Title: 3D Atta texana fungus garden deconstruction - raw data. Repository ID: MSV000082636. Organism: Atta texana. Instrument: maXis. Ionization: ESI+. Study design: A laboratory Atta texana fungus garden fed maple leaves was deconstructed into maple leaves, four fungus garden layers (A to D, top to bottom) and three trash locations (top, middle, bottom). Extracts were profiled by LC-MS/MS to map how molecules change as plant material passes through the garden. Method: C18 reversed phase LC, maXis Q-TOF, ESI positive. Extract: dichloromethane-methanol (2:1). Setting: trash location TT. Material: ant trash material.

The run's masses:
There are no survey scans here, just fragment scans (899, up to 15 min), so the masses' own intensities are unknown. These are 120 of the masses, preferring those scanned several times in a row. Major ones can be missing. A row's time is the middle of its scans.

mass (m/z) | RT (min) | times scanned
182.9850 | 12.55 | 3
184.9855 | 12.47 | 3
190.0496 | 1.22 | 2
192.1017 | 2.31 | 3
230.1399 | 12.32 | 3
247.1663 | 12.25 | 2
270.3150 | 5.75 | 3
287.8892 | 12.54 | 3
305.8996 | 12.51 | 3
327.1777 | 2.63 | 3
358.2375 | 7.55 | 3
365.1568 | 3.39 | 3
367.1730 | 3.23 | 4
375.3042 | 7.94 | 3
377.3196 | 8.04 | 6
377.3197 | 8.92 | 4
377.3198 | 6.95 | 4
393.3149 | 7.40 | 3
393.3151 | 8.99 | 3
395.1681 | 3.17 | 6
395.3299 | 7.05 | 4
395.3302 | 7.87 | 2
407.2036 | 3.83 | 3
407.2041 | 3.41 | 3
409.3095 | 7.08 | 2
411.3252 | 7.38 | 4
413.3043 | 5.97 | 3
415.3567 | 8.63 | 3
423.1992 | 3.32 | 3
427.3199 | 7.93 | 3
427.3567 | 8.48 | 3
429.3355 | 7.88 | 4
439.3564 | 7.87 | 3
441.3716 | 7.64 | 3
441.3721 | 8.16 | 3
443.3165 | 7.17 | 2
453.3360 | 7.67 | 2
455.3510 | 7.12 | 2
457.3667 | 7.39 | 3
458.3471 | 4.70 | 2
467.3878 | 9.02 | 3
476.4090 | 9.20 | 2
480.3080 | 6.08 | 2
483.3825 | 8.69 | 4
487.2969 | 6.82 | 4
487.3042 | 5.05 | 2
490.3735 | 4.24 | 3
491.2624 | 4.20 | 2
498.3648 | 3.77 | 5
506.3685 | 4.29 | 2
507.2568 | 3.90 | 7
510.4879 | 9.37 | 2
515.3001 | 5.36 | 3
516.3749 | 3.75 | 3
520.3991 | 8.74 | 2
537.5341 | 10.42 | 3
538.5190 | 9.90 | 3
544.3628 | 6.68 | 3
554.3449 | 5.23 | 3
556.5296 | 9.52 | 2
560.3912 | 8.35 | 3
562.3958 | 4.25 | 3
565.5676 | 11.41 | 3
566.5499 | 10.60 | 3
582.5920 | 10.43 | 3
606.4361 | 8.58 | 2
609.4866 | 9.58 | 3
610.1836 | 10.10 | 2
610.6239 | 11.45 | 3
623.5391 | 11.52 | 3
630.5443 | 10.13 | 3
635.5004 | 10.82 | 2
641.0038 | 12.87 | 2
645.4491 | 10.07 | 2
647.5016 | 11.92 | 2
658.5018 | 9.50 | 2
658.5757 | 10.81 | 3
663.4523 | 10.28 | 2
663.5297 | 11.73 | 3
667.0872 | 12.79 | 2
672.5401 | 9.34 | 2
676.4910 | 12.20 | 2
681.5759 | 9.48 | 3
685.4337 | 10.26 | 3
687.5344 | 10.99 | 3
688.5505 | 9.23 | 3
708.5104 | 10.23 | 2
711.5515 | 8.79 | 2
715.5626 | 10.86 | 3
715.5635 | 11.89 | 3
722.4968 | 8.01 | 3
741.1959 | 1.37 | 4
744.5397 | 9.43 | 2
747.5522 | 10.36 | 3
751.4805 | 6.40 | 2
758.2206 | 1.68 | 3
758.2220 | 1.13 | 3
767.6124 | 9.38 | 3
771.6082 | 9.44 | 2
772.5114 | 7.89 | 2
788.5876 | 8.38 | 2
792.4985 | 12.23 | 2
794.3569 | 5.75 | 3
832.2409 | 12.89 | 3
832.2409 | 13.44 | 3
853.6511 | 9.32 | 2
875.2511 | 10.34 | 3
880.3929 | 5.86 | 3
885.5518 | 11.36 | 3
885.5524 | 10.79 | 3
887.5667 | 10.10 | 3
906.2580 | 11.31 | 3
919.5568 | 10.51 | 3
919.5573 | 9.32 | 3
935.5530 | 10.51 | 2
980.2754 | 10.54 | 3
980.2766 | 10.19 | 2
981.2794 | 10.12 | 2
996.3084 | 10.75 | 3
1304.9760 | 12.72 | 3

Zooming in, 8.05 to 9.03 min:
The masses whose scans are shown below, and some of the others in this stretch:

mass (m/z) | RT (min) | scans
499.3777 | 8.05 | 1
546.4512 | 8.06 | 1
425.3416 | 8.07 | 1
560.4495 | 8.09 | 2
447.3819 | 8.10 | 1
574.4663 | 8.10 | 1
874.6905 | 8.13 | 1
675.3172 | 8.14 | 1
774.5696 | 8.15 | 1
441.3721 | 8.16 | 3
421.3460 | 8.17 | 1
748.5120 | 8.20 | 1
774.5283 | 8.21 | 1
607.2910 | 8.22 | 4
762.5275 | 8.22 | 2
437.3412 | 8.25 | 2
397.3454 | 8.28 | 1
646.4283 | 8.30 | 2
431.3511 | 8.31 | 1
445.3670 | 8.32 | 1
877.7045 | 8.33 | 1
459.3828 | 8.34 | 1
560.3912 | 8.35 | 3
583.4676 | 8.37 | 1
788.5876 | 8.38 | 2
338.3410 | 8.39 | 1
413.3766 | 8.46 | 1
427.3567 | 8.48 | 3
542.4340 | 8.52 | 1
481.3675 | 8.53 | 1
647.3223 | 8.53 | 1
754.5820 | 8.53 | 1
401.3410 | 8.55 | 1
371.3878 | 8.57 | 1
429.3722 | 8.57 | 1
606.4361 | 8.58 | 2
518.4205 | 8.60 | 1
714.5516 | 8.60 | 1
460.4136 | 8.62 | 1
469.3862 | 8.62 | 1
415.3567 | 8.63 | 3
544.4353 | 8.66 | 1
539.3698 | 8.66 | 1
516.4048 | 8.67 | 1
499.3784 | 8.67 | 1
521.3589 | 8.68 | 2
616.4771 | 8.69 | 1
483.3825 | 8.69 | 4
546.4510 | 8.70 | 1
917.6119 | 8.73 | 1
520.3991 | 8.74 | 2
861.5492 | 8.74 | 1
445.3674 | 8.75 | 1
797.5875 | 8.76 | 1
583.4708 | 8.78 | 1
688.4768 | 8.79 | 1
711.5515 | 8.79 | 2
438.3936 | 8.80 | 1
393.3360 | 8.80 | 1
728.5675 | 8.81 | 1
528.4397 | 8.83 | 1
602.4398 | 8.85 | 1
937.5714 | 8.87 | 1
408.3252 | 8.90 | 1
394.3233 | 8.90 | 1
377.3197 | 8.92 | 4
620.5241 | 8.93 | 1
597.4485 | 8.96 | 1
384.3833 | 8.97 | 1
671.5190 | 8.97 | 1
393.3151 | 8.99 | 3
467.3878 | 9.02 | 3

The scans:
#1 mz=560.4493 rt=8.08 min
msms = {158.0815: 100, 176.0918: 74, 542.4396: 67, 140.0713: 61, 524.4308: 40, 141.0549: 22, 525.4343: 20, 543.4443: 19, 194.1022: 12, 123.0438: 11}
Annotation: Best ion formula, uncertain: C31H62NO7+. A better scan would help confirm this.
Peak assignments: 123.0438 C7H7O2+; 140.0713 C7H10NO2+; 141.0549 C7H9O3+; 158.0815 C7H12NO3+; 176.0918 C7H14NO4+; 194.1022 C7H16NO5+; 524.4308 C31H58NO5+ loss of 2 H2O; 542.4396 C31H60NO6+ loss of H2O

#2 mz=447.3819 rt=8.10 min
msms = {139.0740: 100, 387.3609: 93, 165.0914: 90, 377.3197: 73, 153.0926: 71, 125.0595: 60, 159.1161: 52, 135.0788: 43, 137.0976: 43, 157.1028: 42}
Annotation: Best ion formula, uncertain: C29H51O3+.

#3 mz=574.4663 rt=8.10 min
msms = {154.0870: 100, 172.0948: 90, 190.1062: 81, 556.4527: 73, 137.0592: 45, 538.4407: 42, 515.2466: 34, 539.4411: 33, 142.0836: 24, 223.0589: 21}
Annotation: Formula: undetermined. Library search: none.

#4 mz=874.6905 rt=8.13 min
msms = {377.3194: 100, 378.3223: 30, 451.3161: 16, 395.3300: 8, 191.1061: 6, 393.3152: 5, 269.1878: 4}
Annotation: Best ion formula, uncertain: C56H92NO6+.
Peak assignments: 191.1061 C12H15O2+; 377.3194 C28H41+; 393.3152 C28H41O+; 395.3300 C28H43O+

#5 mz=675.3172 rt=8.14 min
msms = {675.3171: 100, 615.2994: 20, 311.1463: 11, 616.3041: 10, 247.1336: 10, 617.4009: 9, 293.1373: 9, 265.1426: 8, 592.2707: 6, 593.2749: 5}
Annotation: Best ion formula, uncertain: C40H43N4O6+. A better scan would help confirm this.
Peak assignments: 247.1336 C15H19O3+; 265.1426 C15H21O4+; 293.1373 C16H21O5+; 311.1463 C14H21N3O5+•; 592.2707 C37H38NO6+ loss of C3H5N3; 593.2749 C35H37N4O5+ loss of C5H6O; 675.3171 C40H43N4O6+ precursor

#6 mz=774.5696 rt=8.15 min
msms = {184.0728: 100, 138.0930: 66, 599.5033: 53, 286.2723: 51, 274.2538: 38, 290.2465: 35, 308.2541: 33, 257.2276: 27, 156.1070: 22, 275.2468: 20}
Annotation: Formula: undetermined. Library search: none.

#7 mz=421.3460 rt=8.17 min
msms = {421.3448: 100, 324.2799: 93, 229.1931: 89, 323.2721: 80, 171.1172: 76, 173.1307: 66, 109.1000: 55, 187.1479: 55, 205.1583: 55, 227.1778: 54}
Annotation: Best ion formula, uncertain: C30H45O+.
Peak assignments: 171.1172 C13H15+; 187.1479 C14H19+; 205.1583 C14H21O+; 323.2721 C24H35+ loss of C6H10O; 324.2799 C24H36+•; 421.3448 C30H45O+ precursor

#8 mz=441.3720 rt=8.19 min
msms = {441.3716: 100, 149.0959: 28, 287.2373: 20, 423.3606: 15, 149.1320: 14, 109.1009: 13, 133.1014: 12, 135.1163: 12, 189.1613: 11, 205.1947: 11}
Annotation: Likely 11-oxo-alpha-amyrin, CC1CCC2(C)CCC3(C)C(=CC(=O)C4C5(C)CCC(O)C(C)(C)C5CCC43C)C2C1C (C30H48O2, [M+H]+). Likely class: Prenol lipids.
Chance of each structure for C30H48O2 [M+H]+: 11-oxo-alpha-amyrin, CC1CCC2(C)CCC3(C)C(=CC(=O)C4C5(C)CCC(O)C(C)(C)C5CCC43C)C2C1C (0.70); 11-oxo-beta-amyrin, CC1(C)CCC2(C)CCC3(C)C(=CC(=O)C4C5(C)CCC(O)C(C)(C)C5CCC43C)C2C1 (0.16); none of these (0.14)
Peak assignments: 109.1009 C8H13+; 133.1014 C10H13+; 135.1163 C10H15+; 149.0959 C10H13O+; 149.1320 C11H17+; 205.1947 C15H25+; 287.2373 C20H31O+; 423.3606 C30H47O+ loss of H2O; 441.3716 C30H49O2+ precursor

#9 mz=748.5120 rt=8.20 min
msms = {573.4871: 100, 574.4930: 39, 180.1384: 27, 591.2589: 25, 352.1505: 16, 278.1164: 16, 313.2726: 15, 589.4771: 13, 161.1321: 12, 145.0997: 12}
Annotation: C39H75NO10P+; most likely C39H74NO10P as [M+H]+. No structure assigned. A better scan would help confirm this.
Peak assignments: 161.1321 C12H17+; 180.1384 C11H18NO+; 313.2726 C19H37O3+; 352.1505 C14H27NO7P+; 573.4871 C37H65O4+

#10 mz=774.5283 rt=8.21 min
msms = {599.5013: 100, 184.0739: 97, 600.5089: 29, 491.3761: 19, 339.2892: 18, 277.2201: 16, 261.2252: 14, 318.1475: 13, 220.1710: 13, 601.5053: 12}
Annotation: C41H77NO10P+; most likely C41H76NO10P as [M+H]+. No structure assigned. Likely class: Glycerophospholipids.
Peak assignments: 184.0739 C5H15NO4P+; 339.2892 C21H39O3+; 599.5013 C39H67O4+; 600.5089 C35H71NO4P+

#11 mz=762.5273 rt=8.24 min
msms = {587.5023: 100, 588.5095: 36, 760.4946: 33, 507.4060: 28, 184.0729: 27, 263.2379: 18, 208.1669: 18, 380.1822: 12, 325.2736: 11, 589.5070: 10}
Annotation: Best ion formula, uncertain: C40H77NO10P+.
Peak assignments: 184.0729 C5H15NO4P+; 263.2379 C18H31O+; 325.2736 C20H37O3+; 380.1822 C16H31NO7P+; 507.4060 C31H55O5+; 587.5023 C38H67O4+; 588.5095 C34H71NO4P+

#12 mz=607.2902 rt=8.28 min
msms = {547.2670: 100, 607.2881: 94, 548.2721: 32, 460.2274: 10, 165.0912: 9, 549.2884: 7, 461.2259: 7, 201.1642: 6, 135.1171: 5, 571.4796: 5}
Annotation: Best ion formula, uncertain: C36H39N4O5+. A better scan would help confirm this.
Peak assignments: 135.1171 C10H15+; 165.0912 C10H13O2+; 201.1642 C15H21+; 460.2274 C32H30NO2+; 547.2670 C34H35N4O3+ loss of C2H4O2; 549.2884 C34H37N4O3+ loss of C2H2O2; 607.2881 C36H39N4O5+ precursor

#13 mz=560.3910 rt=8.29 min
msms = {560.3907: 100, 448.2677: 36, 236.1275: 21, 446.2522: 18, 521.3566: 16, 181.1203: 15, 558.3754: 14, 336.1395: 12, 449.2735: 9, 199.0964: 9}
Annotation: C31H55NNaO6+; most likely C31H55NO6 as [M+Na]+. No structure assigned. A better scan would help confirm this.
Peak assignments: 181.1203 C9H18NaO2+; 199.0964 C10H15O4+; 236.1275 C13H18NO3+; 446.2522 C23H37NNaO6+; 448.2677 C23H39NNaO6+; 560.3907 C31H55NNaO6+ precursor

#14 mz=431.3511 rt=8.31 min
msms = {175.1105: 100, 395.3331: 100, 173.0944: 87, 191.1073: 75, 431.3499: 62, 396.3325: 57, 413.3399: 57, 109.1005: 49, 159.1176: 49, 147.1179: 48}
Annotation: Ion formula C28H47O3+; adduct and structure open. A better scan would help confirm this.

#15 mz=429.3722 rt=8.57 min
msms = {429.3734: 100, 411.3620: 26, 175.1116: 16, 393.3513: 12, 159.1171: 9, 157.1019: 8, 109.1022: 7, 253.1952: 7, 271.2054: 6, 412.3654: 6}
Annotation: [M+H]+ of C29H48O2; a weak lead is CCC(CCC(C)C1CCC2C3C(=O)C=C4CC(O)CCC4(C)C3CCC12C)C(C)C or something close to it. Likely class: Steroids and steroid derivatives.
Chance of each structure for C29H48O2 [M+H]+: CCC(CCC(C)C1CCC2C3C(=O)C=C4CC(O)CCC4(C)C3CCC12C)C(C)C (0.35); CCC(CCC(C)C1CCC2C3C(C=O)=C4CC(O)CCC4(C)C3CCC12C)C(C)C (0.07); Stigmastane-3,6-dione, CCC(CCC(C)C1CCC2C3CC(=O)C4CC(=O)CCC4(C)C3CCC12C)C(C)C (0.05); none of these (0.53)
Peak assignments: 157.1019 C12H13+; 159.1171 C12H15+; 175.1116 C12H15O+; 271.2054 C19H27O+; 393.3513 C29H45+ loss of 2 H2O; 411.3620 C29H47O+ loss of H2O; 429.3734 C29H49O2+ precursor

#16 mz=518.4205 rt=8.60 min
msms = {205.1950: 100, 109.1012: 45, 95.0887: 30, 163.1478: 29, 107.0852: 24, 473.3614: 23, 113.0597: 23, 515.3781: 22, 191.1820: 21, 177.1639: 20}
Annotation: Best ion formula, uncertain: C32H56NO4+.
Peak assignments: 107.0852 C8H11+; 109.1012 C8H13+; 113.0597 C6H9O2+; 163.1478 C12H19+; 177.1639 C13H21+; 205.1950 C15H25+; 473.3614 C30H49O4+ loss of C2H7N

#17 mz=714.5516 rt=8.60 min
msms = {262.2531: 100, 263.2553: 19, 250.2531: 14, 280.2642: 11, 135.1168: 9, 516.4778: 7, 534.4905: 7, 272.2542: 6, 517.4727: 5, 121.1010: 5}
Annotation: Tentatively the lipid HexCer 34:2;O3 (C40H75NO9, [M+H]+).
Peak assignments: 121.1010 C9H13+; 135.1168 C10H15+; 250.2531 C17H32N+; 262.2531 C18H32N+; 280.2642 C18H34NO+; 516.4778 C34H62NO2+

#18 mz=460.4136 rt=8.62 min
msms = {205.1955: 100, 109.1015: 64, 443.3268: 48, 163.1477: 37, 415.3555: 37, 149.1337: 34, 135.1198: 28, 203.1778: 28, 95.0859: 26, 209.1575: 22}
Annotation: Ion formula C30H54NO2+; adduct and structure open.

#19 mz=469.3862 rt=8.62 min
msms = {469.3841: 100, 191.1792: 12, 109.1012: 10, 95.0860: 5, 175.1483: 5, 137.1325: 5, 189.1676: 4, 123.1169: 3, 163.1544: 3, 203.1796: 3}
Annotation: Small ions: 163.1544 C6H19N4O+, 137.1325 C10H17+, 123.1169 C9H15+, 109.1012 C8H13+, 95.0860 C7H11+. Formula: undetermined. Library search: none.

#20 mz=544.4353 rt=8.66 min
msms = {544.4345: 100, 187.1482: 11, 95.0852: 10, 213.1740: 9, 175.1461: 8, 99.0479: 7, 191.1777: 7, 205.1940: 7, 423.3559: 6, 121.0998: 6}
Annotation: Best ion formula, uncertain: C34H58NO4+.

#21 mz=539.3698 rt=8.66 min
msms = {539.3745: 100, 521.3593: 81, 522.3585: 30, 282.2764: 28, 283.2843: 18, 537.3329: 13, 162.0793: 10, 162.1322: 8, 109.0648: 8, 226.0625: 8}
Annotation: Losses from the precursor: H2O to 521.3593. Small ions: 109.0648 C7H9O+. Formula: undetermined. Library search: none.

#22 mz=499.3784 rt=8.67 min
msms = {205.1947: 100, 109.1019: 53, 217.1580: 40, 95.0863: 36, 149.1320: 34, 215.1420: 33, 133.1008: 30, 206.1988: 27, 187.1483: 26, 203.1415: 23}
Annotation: Ion formula C32H51O4+; adduct and structure open. A better scan would help confirm this.
Peak assignments: 95.0863 C7H11+; 109.1019 C8H13+; 133.1008 C10H13+; 149.1320 C11H17+; 187.1483 C14H19+; 205.1947 C15H25+; 215.1420 C15H19O+; 217.1580 C15H21O+

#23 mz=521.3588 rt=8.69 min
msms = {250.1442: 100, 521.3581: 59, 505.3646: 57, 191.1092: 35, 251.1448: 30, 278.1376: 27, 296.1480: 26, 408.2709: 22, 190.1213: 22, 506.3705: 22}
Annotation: Ion formula C32H50NaO4+; adduct and structure open. A better scan would help confirm this. Some main peaks are unassigned, so the spectrum may be mixed.

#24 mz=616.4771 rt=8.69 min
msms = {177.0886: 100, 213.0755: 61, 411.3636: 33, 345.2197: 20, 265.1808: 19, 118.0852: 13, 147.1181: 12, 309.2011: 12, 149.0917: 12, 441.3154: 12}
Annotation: Reads as siloxane background ion. A better scan would help confirm this.

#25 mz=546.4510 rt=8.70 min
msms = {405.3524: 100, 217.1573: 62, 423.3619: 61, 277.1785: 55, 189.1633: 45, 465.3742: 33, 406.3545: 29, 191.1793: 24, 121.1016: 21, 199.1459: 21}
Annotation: C34H60NO4+; most likely C34H56O4 as [M+NH4]+. No structure assigned.

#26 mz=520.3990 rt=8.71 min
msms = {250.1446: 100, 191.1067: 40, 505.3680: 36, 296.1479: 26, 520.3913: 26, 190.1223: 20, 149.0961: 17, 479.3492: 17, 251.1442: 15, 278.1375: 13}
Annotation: Small ions: 149.0961 C10H13O+. Formula: undetermined. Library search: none.

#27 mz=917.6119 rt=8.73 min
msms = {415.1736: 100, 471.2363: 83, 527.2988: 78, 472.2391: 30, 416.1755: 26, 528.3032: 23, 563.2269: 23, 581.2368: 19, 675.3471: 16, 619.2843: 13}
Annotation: Tentatively CC(C)(C)c1cc(CCC(=O)OCC(CO)(COC(=O)CCc2cc(C(C)(C)C)c(O)c(C(C)(C)C)c2)COC(=O)CCc2cc(C(C)(C)C)c(O)c(C(C)(C)C)c2)cc(C(C)(C)C)c1O (C56H84O10, [M+H]+). A better scan would help confirm this.
Chance of each structure for C56H84O10 [M+H]+: CC(C)(C)c1cc(CCC(=O)OCC(CO)(COC(=O)CCc2cc(C(C)(C)C)c(O)c(C(C)(C)C)c2)COC(=O)CCc2cc(C(C)(C)C)c(O)c(C(C)(C)C)c2)cc(C(C)(C)C)c1O (0.68); none of these (0.32)
Peak assignments: 415.1736 C23H27O7+; 471.2363 C27H35O7+; 527.2988 C31H43O7+; 563.2269 C32H35O9+; 581.2368 C32H37O10+

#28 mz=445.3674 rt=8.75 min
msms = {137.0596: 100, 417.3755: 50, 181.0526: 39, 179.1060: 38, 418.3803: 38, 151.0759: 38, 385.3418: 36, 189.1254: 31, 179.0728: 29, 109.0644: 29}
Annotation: Best ion formula, uncertain: C29H49O3+.

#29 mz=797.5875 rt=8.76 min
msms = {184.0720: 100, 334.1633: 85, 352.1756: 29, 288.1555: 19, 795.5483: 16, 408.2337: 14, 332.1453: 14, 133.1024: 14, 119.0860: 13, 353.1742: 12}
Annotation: Small ions: 119.0860 C9H11+. Formula: undetermined. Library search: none.

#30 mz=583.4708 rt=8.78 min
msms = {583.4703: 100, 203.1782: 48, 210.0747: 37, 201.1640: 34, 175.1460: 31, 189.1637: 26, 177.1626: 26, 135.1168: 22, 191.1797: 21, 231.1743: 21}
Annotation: Best ion formula, uncertain: C38H63O4+.
Peak assignments: 135.1168 C10H15+; 189.1637 C14H21+; 191.1797 C14H23+; 201.1640 C15H21+; 203.1782 C15H23+; 231.1743 C16H23O+; 583.4703 C38H63O4+ precursor

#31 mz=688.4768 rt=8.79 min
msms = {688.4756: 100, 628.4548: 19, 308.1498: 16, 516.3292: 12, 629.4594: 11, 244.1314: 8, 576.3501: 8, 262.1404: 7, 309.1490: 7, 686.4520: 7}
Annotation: Losses from the precursor: C2H4O2 to 628.4548. Formula: undetermined. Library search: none.

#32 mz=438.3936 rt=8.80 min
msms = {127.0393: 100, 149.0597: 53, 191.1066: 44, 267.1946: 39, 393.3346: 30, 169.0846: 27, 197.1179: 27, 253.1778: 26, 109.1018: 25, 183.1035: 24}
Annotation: Best ion formula, uncertain: C27H52NO3+. A better scan would help confirm this.
Peak assignments: 109.1018 C8H13+; 127.0393 C6H7O3+; 149.0597 C9H9O2+; 191.1066 C12H15O2+; 197.1179 C11H17O3+; 267.1946 C16H27O3+; 393.3346 C25H45O3+ loss of C2H7N

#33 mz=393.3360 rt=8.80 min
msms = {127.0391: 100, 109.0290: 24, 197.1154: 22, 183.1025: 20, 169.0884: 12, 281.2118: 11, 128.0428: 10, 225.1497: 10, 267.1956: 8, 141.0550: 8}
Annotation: Best ion formula, uncertain: C25H45O3+. A better scan would help confirm this.
Peak assignments: 109.0290 C6H5O2+; 127.0391 C6H7O3+; 141.0550 C7H9O3+; 267.1956 C16H27O3+; 281.2118 C17H29O3+

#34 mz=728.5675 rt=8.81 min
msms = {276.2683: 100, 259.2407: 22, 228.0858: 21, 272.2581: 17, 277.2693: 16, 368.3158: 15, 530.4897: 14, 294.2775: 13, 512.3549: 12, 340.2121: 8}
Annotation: Likely the lipid HexCer 35:2;O3 (C41H77NO9, [M+H]+).
Peak assignments: 228.0858 C10H14NO5+; 259.2407 C19H31+; 272.2581 C16H34NO2+; 276.2683 C19H34N+; 294.2775 C19H36NO+; 340.2121 C18H30NO5+; 368.3158 C22H42NO3+

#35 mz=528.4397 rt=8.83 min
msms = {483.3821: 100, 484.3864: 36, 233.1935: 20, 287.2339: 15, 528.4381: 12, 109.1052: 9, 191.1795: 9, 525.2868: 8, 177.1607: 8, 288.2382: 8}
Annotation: Best ion formula, uncertain: C34H58NO3+.
Peak assignments: 191.1795 C14H23+; 483.3821 C32H51O3+ loss of C2H7N; 528.4381 C34H58NO3+ precursor

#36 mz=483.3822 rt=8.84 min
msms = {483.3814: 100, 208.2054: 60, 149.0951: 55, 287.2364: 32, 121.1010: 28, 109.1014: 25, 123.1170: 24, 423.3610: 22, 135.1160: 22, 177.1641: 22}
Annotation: C32H51O3+; most likely C32H50O3 as [M+H]+. No structure assigned. Likely class: Prenol lipids.
Chance of each structure for C32H50O3 [M+H]+: CC(=O)OC1CCC2(C)C(CCC3(C)C2C(=O)C=C2C4C(C)C(C)CCC4(C)CCC23C)C1(C)C (0.16); CC(=O)OC1CCC2(C)C(CCC3(C)C2C(=O)C=C2C4CC(C)(C)CCC4(C)CCC23C)C1(C)C (0.09); CC(=O)OC1CCC2(C)C3=CC(=O)C4C5CC(C)(C)CCC5(C)CCC4(C)C3(C)CCC2C1(C)C (0.04); CC(=O)OC1CCC2(C)C(CCC3(C)C2C(=O)C=C2C4C(C(C)C)CCC4(C)CCC23C)C1(C)C (0.04); none of these (0.67)
Peak assignments: 109.1014 C8H13+; 121.1010 C9H13+; 123.1170 C9H15+; 135.1160 C10H15+; 149.0951 C10H13O+; 177.1641 C13H21+; 287.2364 C20H31O+; 423.3610 C30H47O+ loss of C2H4O2; 483.3814 C32H51O3+ precursor

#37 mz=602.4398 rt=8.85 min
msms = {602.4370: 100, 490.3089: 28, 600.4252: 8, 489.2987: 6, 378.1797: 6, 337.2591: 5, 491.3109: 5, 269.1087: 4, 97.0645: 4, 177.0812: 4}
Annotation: Best ion formula, uncertain: C34H61NNaO6+. A better scan would help confirm this.

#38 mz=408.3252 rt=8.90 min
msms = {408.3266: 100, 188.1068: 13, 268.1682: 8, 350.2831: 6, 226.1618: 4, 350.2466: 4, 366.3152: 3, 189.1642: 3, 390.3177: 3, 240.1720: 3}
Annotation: Best ion formula, uncertain: C28H42NO+.
Chance of each structure for C28H41NO [M+H]+: Cc1cccc(C)c1NC(=O)C1(C)CCCC2(C)C3=C(CCC12)CC(C(C)C)CC3 (0.04); CC(C)=CCCC1(C)C(O)CCC2(C)C1CCC2(C)CCc1c[nH]c2ccccc12 (0.03); CC1CCC2(C)C(CCC3(C)C(C)C(O)CCC32)C1(C)Cc1c[nH]c2ccccc12 (0.03); none of these (0.90)
Peak assignments: 188.1068 C12H14NO+; 189.1642 C14H21+; 268.1682 C18H22NO+; 350.2466 C24H32NO+ loss of C4H10; 350.2831 C25H36N+ loss of C3H6O; 366.3152 C26H40N+ loss of C2H2O; 408.3266 C28H42NO+ precursor

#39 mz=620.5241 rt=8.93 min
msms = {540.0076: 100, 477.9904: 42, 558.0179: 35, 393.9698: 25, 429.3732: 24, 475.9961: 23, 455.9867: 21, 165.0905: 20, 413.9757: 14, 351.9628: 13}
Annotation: Best ion formula, uncertain: C38H70NO5+. Some main peaks are unassigned, so the spectrum may be mixed.

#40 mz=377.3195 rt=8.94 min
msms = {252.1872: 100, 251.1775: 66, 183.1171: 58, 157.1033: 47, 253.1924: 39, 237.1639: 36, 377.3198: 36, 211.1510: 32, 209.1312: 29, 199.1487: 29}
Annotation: Best ion formula, uncertain: C28H41+. A better scan would help confirm this.

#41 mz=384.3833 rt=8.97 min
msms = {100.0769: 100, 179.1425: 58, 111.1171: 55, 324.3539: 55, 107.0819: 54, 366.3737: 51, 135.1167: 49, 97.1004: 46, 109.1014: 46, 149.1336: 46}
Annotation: Ion formula C24H50NO2+; adduct and structure open.

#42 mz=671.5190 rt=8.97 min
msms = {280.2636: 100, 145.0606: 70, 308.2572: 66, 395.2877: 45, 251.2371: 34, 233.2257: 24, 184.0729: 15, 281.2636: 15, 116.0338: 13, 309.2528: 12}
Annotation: Small ions: 145.0606 C5H9N2O3+, 116.0338 C4H6NO3+. Ranked ion formulas (unconfirmed): C37H71N2O8+ 0.16. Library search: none.

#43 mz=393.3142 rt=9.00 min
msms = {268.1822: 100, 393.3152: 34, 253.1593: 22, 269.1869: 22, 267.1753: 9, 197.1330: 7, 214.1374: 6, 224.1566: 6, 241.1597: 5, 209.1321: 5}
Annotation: Best ion formula, uncertain: C28H41O+. A better scan would help confirm this.
Chance of each structure for C28H40O [M+H]+: Ergosta-4,6,8(14),22-tetraen-3-one, CC(C)C(C)C=CC(C)C1CCC2=C3C=CC4=CC(=O)CCC4(C)C3CCC21C (0.34); C=C1C(=CC=C2CCCC3(C)C2CCC3C(C)C=CC=CC=O)CC(C)CC1C (0.05); none of these (0.61)
Peak assignments: 197.1330 C15H17+; 209.1321 C16H17+; 241.1597 C17H21O+; 253.1593 C18H21O+; 267.1753 C19H23O+; 268.1822 C19H24O+•; 393.3152 C28H41O+ precursor

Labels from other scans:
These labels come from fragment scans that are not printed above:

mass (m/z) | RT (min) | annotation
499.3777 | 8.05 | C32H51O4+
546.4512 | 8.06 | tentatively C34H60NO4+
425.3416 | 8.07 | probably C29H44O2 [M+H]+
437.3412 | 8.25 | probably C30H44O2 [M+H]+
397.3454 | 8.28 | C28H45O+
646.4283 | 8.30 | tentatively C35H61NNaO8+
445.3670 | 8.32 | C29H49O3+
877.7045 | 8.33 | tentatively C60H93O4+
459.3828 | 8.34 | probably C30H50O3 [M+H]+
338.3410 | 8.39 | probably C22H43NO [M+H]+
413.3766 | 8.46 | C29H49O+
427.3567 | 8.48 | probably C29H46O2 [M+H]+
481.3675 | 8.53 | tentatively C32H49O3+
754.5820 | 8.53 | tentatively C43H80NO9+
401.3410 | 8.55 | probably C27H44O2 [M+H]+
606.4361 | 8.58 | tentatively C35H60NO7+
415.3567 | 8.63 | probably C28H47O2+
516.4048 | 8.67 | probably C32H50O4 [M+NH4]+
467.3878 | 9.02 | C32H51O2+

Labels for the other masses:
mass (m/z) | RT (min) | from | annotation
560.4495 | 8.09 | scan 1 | tentatively C31H62NO7+
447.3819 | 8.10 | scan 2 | tentatively C29H51O3+
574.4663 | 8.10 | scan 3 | unknown
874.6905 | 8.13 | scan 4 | tentatively C56H92NO6+
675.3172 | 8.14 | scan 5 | tentatively C40H43N4O6+
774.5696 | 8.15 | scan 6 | unknown
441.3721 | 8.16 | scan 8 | likely 11-oxo-alpha-amyrin, C30H48O2 [M+H]+
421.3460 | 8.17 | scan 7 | tentatively C30H45O+
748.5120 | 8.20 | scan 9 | probably C39H74NO10P [M+H]+
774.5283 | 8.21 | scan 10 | probably C41H76NO10P [M+H]+
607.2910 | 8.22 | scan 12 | tentatively C36H39N4O5+
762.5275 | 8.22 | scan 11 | tentatively C40H77NO10P+
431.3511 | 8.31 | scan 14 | probably C28H47O3+
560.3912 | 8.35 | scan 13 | probably C31H55NO6 [M+Na]+
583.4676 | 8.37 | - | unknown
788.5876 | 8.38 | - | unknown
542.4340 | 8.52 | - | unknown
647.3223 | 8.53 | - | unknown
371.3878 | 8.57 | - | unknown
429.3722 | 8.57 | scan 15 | tentatively CCC(CCC(C)C1CCC2C3C(=O)C=C4CC(O)CCC4(C)C3CCC12C)C(C)C or an isomer, C29H48O2 [M+H]+
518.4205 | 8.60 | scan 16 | tentatively C32H56NO4+
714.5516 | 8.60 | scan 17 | tentatively HexCer 34:2;O3, C40H75NO9 [M+H]+
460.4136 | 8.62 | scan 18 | probably C30H54NO2+
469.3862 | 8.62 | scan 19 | unknown
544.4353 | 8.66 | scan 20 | tentatively C34H58NO4+
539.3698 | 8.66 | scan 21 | unknown
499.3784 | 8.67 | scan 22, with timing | probably [M+H]+ of the molecule that gives 516.4048 (C32H50O4)
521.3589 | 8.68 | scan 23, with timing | probably [M+Na]+ of the molecule that gives 516.4048 (C32H50O4)
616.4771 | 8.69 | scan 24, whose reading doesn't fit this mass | unknown
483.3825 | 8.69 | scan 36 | probably C32H50O3 [M+H]+
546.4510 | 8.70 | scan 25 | probably C34H56O4 [M+NH4]+
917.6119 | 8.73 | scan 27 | tentatively CC(C)(C)c1cc(CCC(=O)OCC(CO)(COC(=O)CCc2cc(C(C)(C)C)c(O)c(C(C)(C)C)c2)COC(=O)CCc2cc(C(C)(C)C)c(O)c(C(C)(C)C)c2)cc(C(C)(C)C)c1O, C56H84O10 [M+H]+, usually a lab contaminant
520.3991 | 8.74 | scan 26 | unknown
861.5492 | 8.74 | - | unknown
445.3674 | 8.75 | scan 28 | tentatively C29H49O3+
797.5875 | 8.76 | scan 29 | unknown
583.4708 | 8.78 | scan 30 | tentatively C38H63O4+
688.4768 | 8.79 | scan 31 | unknown
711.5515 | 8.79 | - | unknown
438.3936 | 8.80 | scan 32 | tentatively C27H52NO3+
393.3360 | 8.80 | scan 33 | tentatively C25H45O3+
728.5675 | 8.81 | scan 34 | likely HexCer 35:2;O3, C41H77NO9 [M+H]+
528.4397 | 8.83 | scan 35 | tentatively C34H58NO3+
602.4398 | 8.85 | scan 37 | tentatively C34H61NNaO6+
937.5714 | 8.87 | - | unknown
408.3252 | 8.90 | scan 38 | tentatively C28H42NO+
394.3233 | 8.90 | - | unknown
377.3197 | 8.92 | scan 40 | tentatively C28H41+
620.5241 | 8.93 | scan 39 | tentatively C38H70NO5+ (the spectrum may be mixed)
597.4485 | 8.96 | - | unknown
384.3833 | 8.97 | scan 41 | probably C24H50NO2+
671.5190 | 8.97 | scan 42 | unknown
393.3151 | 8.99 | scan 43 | tentatively C28H41O+

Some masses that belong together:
- At 8.67 min, 3 masses probably come from one molecule, C32H50O4: 516.4048 [M+NH4]+, 499.3784 [M+H]+ and 521.3589 [M+Na]+.